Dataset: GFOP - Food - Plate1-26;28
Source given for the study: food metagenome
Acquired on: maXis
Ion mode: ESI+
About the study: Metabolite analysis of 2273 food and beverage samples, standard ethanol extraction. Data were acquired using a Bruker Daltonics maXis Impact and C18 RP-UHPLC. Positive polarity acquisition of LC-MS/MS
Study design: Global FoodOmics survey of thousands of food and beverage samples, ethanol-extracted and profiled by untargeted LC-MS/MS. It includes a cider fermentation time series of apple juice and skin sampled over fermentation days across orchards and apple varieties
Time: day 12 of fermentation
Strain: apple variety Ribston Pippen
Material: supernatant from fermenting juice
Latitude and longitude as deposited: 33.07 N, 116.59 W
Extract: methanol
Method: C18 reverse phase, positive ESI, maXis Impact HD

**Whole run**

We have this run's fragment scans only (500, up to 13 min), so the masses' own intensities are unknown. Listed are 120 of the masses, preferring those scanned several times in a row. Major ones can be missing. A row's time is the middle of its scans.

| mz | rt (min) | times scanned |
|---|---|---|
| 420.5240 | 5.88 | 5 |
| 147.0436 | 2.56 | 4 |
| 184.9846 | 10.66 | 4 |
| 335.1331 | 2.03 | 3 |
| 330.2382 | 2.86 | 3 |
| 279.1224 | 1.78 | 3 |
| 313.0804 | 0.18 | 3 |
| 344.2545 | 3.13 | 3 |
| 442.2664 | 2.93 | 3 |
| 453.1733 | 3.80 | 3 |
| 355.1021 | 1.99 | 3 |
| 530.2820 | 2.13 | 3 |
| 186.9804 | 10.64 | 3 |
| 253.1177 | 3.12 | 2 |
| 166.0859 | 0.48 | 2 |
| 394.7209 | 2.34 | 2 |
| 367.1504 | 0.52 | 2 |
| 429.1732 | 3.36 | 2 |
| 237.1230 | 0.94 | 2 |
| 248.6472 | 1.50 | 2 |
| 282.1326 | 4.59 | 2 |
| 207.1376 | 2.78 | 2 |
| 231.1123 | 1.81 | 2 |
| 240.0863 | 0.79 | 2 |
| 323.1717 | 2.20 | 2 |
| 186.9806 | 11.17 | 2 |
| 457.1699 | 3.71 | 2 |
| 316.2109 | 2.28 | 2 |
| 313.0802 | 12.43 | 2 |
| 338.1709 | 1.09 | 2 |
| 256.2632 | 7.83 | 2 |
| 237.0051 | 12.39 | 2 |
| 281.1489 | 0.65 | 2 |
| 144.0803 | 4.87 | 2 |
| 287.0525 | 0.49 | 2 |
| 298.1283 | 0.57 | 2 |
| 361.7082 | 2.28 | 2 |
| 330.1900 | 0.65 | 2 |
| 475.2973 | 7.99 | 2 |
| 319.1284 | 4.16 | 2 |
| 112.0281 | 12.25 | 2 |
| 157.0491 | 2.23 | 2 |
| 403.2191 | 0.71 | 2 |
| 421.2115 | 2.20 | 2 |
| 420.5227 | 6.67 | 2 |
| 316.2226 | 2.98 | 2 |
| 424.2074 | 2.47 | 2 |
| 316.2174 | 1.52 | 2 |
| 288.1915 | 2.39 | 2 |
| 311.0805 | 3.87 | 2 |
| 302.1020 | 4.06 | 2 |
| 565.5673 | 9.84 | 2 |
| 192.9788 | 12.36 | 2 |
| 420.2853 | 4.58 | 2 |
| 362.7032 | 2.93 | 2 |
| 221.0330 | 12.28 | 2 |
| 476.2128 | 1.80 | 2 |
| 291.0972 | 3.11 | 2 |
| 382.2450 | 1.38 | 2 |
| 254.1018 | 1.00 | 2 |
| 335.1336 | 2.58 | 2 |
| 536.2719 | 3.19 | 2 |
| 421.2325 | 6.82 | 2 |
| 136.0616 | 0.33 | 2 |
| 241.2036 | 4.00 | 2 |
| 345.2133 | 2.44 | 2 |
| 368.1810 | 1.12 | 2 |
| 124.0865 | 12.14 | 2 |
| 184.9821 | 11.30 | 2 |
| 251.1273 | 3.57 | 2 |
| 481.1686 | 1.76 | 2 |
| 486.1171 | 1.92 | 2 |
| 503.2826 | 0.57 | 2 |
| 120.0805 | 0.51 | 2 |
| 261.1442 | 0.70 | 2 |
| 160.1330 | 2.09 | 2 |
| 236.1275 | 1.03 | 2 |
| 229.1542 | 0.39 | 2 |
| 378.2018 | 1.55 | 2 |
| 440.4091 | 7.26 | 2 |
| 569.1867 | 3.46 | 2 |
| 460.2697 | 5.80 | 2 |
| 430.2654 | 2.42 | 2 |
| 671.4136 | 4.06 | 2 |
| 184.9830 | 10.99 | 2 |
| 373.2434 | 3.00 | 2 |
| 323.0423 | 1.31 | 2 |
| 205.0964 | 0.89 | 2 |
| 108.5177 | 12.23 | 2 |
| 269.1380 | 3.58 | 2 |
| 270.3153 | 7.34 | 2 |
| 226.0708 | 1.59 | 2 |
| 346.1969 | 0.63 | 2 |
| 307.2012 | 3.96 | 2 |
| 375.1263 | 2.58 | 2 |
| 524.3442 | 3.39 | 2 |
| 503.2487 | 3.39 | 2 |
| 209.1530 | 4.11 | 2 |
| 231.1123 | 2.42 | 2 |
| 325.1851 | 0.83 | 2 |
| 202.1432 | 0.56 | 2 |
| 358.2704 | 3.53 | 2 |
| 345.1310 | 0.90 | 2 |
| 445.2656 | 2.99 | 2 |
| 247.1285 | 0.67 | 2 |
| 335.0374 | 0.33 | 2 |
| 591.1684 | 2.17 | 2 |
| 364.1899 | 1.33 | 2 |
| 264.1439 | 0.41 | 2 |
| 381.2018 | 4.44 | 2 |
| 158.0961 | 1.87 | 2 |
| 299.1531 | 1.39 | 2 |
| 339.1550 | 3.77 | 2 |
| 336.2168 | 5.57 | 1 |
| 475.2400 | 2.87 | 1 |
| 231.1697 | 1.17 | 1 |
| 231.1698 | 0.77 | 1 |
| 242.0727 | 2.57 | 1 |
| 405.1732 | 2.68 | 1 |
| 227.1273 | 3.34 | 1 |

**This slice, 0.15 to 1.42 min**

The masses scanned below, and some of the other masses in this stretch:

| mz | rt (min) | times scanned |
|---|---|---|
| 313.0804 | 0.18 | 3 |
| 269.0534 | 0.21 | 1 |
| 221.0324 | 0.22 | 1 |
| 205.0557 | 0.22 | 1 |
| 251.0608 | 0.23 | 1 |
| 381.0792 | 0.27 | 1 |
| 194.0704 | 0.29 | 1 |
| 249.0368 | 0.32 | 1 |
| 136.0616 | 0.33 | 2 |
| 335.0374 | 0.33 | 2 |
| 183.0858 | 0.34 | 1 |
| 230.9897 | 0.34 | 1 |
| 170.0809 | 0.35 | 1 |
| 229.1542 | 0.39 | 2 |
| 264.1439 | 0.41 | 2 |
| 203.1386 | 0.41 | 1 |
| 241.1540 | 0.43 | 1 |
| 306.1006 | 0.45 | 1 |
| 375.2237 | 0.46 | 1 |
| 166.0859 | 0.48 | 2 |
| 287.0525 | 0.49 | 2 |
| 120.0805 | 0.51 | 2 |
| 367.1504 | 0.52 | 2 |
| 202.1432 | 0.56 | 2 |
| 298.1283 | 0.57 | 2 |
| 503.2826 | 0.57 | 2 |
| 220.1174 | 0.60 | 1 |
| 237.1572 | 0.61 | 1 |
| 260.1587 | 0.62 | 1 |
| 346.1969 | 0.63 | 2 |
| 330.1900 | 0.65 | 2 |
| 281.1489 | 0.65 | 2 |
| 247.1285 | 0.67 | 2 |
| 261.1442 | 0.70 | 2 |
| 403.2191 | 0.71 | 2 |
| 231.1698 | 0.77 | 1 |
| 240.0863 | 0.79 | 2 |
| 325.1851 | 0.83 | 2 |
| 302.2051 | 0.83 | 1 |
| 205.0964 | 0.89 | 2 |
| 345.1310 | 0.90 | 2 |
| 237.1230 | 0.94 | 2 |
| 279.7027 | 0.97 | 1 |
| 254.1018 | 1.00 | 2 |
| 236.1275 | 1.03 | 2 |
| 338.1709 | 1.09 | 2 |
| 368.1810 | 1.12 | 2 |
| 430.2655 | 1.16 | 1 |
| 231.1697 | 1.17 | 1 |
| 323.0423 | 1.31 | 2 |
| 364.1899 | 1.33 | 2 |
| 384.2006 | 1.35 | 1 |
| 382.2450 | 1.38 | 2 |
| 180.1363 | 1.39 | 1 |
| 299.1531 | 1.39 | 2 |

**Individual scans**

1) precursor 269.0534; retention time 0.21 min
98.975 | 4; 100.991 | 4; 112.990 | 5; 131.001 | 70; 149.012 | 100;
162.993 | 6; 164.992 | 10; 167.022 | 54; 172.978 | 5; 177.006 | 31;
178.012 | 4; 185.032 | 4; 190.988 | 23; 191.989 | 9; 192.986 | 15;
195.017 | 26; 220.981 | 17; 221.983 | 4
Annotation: Reads as metal adduct ion. Confidence 0.70.

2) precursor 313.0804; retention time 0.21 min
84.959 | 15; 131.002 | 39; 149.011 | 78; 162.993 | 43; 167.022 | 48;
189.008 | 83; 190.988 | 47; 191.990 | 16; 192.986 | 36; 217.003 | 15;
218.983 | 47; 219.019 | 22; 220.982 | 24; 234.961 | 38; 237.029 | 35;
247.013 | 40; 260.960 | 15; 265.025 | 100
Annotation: Reads as metal adduct ion. This scan alone may not settle the call. Confidence 0.81.

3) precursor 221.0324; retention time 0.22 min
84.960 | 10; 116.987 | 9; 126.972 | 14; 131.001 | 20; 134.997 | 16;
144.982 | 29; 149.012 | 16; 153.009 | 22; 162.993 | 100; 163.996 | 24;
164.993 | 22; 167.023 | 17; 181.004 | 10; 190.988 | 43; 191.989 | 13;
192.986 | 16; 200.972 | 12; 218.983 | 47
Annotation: Reads as calcium adduct ion (CaC7H12NO3Na+). Confidence 0.58.

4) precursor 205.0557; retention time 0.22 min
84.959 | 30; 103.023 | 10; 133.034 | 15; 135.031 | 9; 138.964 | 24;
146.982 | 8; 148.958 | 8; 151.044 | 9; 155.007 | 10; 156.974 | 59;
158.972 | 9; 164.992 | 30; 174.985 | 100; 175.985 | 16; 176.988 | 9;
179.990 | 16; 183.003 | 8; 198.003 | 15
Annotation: Reads as calcium adduct ion (CaC5H15N3OS+). Confidence 0.52.

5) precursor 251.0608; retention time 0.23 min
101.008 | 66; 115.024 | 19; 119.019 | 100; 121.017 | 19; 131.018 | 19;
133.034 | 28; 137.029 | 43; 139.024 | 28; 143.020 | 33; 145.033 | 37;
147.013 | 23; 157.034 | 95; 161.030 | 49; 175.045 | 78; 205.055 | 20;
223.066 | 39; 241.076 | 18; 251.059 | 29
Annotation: Losses from the precursor: CO to 223.066, CH2O2 to 205.055, C5H8O4 to 119.019.

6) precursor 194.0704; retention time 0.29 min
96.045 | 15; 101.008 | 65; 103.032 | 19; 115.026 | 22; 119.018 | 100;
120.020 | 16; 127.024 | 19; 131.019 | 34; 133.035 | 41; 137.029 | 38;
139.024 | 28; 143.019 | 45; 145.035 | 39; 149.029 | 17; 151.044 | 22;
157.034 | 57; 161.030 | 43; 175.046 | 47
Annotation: No confident match or formula.

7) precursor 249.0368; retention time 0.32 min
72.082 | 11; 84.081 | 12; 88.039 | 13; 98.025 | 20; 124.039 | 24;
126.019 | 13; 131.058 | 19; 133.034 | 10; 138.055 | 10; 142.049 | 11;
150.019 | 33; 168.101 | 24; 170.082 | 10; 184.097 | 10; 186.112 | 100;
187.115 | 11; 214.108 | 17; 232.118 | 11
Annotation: Fragments with one fitting formula: 142.049 C6H8NO3+, 126.019 C5H4NO3+, 88.039 C3H6NO2+.

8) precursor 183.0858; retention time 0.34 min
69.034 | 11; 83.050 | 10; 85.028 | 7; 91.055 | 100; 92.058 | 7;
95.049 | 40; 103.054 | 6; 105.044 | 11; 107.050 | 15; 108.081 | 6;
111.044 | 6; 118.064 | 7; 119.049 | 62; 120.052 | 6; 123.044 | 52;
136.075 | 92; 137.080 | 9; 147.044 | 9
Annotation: Composition C6H15O6+; not identified further. Much of the strong signal is not assigned to this ion.

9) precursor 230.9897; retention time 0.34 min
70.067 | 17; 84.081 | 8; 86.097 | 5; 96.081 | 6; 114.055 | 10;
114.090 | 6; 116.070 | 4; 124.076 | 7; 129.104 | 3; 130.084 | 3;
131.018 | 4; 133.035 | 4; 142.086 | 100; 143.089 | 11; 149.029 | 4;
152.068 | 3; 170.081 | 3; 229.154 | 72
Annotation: Unknown.

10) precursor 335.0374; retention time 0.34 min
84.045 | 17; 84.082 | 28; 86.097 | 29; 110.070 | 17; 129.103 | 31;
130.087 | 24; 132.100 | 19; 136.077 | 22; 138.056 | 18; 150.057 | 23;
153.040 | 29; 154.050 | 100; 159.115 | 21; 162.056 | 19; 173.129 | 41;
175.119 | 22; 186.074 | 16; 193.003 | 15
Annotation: Fragments with one fitting formula: 154.050 C7H8NO3+, 130.087 C6H12NO2+, 110.070 C5H8N3+, 86.097 C5H12N+, 84.045 C4H6NO+.

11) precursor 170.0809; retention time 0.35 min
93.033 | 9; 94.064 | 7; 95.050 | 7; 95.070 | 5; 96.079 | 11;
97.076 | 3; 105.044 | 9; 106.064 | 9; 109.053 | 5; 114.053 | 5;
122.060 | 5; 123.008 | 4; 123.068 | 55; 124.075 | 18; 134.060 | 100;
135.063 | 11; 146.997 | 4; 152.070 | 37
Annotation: [M+H]+ of C8H11NO3, probably pyridoxine, Cc1ncc(CO)c(CO)c1O. Confidence 0.88. Class: Pyridines and derivatives.
Ranked candidates for C8H11NO3 [M+H]+: pyridoxine, Cc1ncc(CO)c(CO)c1O (0.88) | not listed (0.12)
Peak assignments: m/z 152.070 C8H10NO2+ (H2O lost) | m/z 134.060 C8H8NO+ (2 H2O lost) | m/z 124.075 C7H10NO+ (CH2O2 lost) | m/z 123.068 C7H9NO+• | m/z 122.060 C7H8NO+ (CH4O2 lost) | m/z 93.033 C6H5O+ (C2H7NO2 lost)

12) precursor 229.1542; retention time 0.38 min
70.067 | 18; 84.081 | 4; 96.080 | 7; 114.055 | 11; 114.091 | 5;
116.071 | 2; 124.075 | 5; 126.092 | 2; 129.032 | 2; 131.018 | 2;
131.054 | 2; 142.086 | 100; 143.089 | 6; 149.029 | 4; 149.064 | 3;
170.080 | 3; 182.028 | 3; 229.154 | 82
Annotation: [M]+ of C11H21N2O3; best candidate, uncertain: Tmap, CC(C(=O)N1CCCC1C(=O)[O-])[N+](C)(C)C. Confidence 0.67.
Ranked candidates: Tmap, CC(C(=O)N1CCCC1C(=O)[O-])[N+](C)(C)C as [M]+ (0.67) | C[N+](C)(C)CCC(=O)N1CCCC1C(=O)O as [M]+ (in silico) (0.03) | not listed (0.30)
Peak assignments: m/z 229.154 precursor | m/z 142.086 C7H12NO2+ (C4H9NO lost) | m/z 124.075 C7H10NO+ | m/z 114.091 C6H12NO+ | m/z 114.055 C5H8NO2+ | m/z 96.080 C6H10N+

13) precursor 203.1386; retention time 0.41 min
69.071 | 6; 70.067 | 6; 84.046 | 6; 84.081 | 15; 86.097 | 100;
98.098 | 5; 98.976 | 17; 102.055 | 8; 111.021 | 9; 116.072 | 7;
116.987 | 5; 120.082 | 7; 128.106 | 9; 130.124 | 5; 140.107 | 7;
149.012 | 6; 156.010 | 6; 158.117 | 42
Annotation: Likely formula C9H18N2O3 ([M+H]+, ion C9H19N2O3+). Confidence 0.89.
Peak assignments: m/z 158.117 C8H16NO2+ (CH3NO lost) | m/z 140.107 C8H14NO+ (CH5NO2 lost) | m/z 128.106 C7H14NO+ (C2H5NO2 lost) | m/z 102.055 C4H8NO2+ | m/z 86.097 C5H12N+ | m/z 84.081 C5H10N+

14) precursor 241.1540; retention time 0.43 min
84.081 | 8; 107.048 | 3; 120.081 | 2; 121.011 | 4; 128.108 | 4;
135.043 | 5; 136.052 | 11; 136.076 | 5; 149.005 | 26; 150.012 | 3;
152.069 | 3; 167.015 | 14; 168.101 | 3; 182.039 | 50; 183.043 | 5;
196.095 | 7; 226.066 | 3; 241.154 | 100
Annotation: Composition C12H21N2O3+; not identified further. This scan alone may not settle the call.

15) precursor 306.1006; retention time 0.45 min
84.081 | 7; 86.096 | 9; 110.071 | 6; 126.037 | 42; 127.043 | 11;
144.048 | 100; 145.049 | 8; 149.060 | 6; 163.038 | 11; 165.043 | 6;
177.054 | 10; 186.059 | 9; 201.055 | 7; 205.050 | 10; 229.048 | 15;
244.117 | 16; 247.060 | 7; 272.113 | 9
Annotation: Likely formula C12H19NO6S ([M+H]+, ion C12H20NO6S+). Confidence 0.89.
Ranked candidates for C12H19NO6S [M+H]+: Cc1ncsc1CCOC1OC(CO)C(O)C(O)C1O (in silico) (0.20) | not listed (0.80)
Peak assignments: m/z 272.113 C12H18NO6+ (H2S lost) | m/z 244.117 C11H18NO5+ (CH2OS lost) | m/z 205.050 C11H9O4+ | m/z 201.055 C12H9O3+ | m/z 177.054 C10H9O3+ | m/z 163.038 C9H7O3+ | m/z 149.060 C9H9O2+ | m/z 144.048 C6H10NOS+ | m/z 126.037 C6H8NS+ | m/z 86.096 C5H12N+ | m/z 84.081 C5H10N+

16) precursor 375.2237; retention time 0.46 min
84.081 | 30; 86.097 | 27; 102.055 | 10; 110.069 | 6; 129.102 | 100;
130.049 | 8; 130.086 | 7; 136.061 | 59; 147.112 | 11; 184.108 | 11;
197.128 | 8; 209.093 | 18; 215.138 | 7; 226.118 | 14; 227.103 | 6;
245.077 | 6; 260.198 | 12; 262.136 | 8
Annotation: Ion formula probably C16H31N4O6+. This scan alone may not settle the call. Confidence 0.58.
Peak assignments: m/z 245.077 C9H13N2O6+ | m/z 227.103 C10H15N2O4+ | m/z 226.118 C10H16N3O3+ | m/z 215.138 C10H19N2O3+ | m/z 197.128 C10H17N2O2+ | m/z 184.108 C8H14N3O2+ | m/z 147.112 C6H15N2O2+ | m/z 130.086 C6H12NO2+ | m/z 129.102 C6H13N2O+ | m/z 102.055 C4H8NO2+ | m/z 86.097 C5H12N+ | m/z 84.081 C5H10N+

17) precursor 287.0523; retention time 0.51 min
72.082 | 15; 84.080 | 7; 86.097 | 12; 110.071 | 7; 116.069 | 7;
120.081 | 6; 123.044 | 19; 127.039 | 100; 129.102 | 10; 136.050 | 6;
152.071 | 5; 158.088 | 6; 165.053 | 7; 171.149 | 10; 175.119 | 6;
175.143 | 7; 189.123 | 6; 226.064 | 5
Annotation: Fragments with one fitting formula: 110.071 C5H8N3+, 84.080 C5H10N+, 72.082 C4H10N+.

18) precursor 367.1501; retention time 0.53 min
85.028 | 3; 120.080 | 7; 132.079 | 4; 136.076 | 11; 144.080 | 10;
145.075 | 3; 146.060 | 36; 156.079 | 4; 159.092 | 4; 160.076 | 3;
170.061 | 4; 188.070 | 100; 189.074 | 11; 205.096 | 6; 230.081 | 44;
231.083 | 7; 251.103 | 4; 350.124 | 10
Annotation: Likely formula C17H22N2O7 ([M+H]+, ion C17H23N2O7+). Confidence 0.98.
Ranked candidates for C17H22N2O7 [M+H]+: Tryptophan 2-C-mannoside, NC(Cc1c(C2OC(CO)C(O)C(O)C2O)[nH]c2ccccc12)C(=O)O (0.29) | 1-beta-D-Glucopyranosyl-L-tryptophan, NC(Cc1cn(C2OC(CO)C(O)C(O)C2O)c2ccccc12)C(=O)O (0.09) | NC(Cc1c[nH]c2ccccc12)C(=O)OC1C(O)OC(CO)C(O)C1O (0.04) | not listed (0.58)
Peak assignments: m/z 350.124 C17H20NO7+ (NH3 lost) | m/z 230.081 C13H12NO3+ | m/z 205.096 C11H13N2O2+ | m/z 188.070 C11H10NO2+ | m/z 170.061 C11H8NO+ | m/z 159.092 C10H11N2+ | m/z 146.060 C9H8NO+ | m/z 144.080 C10H10N+ | m/z 136.076 C8H10NO+

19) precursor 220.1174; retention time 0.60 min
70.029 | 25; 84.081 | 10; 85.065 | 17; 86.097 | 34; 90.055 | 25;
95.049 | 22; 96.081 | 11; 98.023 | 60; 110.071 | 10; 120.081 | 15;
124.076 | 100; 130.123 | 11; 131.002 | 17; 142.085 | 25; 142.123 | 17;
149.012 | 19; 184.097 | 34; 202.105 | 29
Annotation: [M+H]+ of C9H17NO5; best candidate, uncertain: pantothenic acid, CC(C)(CO)C(O)C(=O)NCCC(=O)O. Confidence 0.64.
Ranked candidates for C9H17NO5 [M+H]+: pantothenic acid, CC(C)(CO)C(O)C(=O)NCCC(=O)O (0.64) | 3-[(3,5-dihydroxy-3-methylpentanoyl)amino]propanoic acid, CC(O)(CCO)CC(=O)NCCC(=O)O (0.08) | 3-[(2,4-dihydroxy-4-methylpentanoyl)amino]propanoic acid, CC(C)(O)CC(O)C(=O)NCCC(=O)O (0.04) | 3-[(2,5-dihydroxy-4-methylpentanoyl)amino]propanoic acid, CC(CO)CC(O)C(=O)NCCC(=O)O (0.04) | not listed (0.20)
Peak assignments: m/z 184.097 C9H14NO3+ (2 H2O lost) | m/z 142.123 C8H16NO+ (CH2O4 lost) | m/z 142.085 C7H12NO2+ (C2H6O3 lost) | m/z 130.123 C7H16NO+ (C2H2O4 lost) | m/z 124.076 C7H10NO+ | m/z 98.023 C4H4NO2+ | m/z 96.081 C6H10N+ | m/z 95.049 C6H7O+ | m/z 90.055 C3H8NO2+ | m/z 86.097 C5H12N+ | m/z 85.065 C5H9O+ | m/z 84.081 C5H10N+ | m/z 70.029 C3H4NO+

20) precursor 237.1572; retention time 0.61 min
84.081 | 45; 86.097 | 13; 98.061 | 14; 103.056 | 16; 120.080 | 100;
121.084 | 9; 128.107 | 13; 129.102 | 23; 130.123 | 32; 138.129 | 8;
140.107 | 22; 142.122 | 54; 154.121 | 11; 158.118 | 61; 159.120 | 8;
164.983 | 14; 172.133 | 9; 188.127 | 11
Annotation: Fragments with one fitting formula: 158.118 C8H16NO2+, 140.107 C8H14NO+, 130.123 C7H16NO+, 128.107 C7H14NO+, 98.061 C5H8NO+, 86.097 C5H12N+, 84.081 C5H10N+.

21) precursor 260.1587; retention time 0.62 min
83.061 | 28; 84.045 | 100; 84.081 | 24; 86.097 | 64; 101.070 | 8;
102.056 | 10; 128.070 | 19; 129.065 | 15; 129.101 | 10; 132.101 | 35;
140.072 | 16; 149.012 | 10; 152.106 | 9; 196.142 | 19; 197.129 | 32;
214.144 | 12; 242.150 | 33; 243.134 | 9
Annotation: Tentatively Gln-Leu, CC(C)CC(NC(=O)C(N)CCC(N)=O)C(=O)O or a related isomer (C11H21N3O4, [M+H]+). Confidence 0.51. Class: Carboxylic acids and derivatives.
Peak assignments: m/z 243.134 C11H19N2O4+ (NH3 lost) | m/z 242.150 C11H20N3O3+ (H2O lost) | m/z 197.129 C10H17N2O2+ (CH5NO2 lost) | m/z 152.106 C9H14NO+ | m/z 132.101 C6H14NO2+ | m/z 129.101 C6H13N2O+ | m/z 129.065 C5H9N2O2+ | m/z 128.070 C6H10NO2+ | m/z 101.070 C4H9N2O+ | m/z 86.097 C5H12N+ | m/z 84.081 C5H10N+ | m/z 84.045 C4H6NO+ | m/z 83.061 C4H7N2+

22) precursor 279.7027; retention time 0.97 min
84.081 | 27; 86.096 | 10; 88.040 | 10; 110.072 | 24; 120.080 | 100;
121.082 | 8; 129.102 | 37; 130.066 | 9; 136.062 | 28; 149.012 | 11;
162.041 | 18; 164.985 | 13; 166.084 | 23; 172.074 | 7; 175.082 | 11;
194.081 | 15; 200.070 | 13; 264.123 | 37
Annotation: Not annotated.

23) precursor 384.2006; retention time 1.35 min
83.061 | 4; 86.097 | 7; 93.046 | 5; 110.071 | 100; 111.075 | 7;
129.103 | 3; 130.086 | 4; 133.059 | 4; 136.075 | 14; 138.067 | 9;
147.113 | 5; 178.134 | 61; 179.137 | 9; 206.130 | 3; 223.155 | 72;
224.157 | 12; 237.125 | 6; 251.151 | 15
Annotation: Fragments with one fitting formula: 147.113 C6H15N2O2+, 86.097 C5H12N+.

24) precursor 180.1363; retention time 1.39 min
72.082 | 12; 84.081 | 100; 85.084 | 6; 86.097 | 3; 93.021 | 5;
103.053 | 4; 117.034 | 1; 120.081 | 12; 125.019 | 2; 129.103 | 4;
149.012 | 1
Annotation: Fragments with one fitting formula: 84.081 C5H10N+, 72.082 C4H10N+.

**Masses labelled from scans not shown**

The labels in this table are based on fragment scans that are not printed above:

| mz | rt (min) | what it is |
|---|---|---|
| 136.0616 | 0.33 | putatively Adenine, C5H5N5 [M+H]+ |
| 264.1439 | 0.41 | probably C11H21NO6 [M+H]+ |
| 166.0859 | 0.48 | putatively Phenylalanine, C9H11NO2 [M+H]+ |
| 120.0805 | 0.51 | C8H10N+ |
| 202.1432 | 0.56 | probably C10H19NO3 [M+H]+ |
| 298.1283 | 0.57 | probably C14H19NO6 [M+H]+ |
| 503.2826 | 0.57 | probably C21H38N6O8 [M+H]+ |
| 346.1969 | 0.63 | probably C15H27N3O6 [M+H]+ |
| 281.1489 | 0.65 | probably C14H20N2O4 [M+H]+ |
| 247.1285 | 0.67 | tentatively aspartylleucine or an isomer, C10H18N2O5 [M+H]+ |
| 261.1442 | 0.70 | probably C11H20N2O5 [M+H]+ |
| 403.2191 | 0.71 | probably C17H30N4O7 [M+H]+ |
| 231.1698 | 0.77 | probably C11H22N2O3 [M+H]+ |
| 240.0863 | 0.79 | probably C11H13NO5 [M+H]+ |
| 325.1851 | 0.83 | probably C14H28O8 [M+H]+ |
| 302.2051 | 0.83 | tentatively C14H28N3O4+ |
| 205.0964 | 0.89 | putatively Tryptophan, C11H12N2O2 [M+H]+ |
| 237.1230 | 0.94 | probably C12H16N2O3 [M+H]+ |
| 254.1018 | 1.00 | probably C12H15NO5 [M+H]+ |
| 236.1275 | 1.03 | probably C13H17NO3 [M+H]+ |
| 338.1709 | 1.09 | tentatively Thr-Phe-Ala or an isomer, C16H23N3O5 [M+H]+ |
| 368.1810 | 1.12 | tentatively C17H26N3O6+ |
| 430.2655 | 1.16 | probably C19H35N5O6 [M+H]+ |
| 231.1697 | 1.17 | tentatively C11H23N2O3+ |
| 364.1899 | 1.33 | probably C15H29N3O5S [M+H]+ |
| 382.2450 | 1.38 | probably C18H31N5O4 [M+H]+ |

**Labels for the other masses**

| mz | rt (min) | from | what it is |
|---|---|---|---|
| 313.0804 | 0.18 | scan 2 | probably a metal adduct ion |
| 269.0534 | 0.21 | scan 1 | probably a metal adduct ion |
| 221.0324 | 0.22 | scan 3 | probably a calcium adduct ion |
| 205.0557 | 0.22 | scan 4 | probably a calcium adduct ion |
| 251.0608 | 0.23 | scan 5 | unassigned |
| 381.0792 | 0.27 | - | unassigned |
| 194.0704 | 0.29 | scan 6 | unassigned |
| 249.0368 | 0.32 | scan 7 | unassigned |
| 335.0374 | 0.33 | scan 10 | unassigned |
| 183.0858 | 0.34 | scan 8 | probably C6H15O6+ (the spectrum may be mixed) |
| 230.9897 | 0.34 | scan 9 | unassigned |
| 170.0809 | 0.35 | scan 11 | likely pyridoxine, C8H11NO3 [M+H]+ |
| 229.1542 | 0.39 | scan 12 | tentatively Tmap, C11H21N2O3 [M]+ |
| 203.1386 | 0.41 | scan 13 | probably C9H18N2O3 [M+H]+ |
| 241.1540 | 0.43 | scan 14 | probably C12H21N2O3+ |
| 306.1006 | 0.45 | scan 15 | probably C12H19NO6S [M+H]+ |
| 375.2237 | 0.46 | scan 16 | tentatively C16H31N4O6+ |
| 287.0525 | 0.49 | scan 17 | unassigned |
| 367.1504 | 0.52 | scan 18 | probably C17H22N2O7 [M+H]+ |
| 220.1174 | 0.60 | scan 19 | tentatively pantothenic acid, C9H17NO5 [M+H]+ |
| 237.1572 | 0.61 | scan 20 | unassigned |
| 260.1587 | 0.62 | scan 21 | tentatively Gln-Leu or an isomer, C11H21N3O4 [M+H]+ |
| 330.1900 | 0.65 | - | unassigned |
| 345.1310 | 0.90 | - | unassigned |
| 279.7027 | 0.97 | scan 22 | unassigned |
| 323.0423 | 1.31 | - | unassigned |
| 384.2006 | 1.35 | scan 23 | unassigned |
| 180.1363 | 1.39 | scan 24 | unassigned |
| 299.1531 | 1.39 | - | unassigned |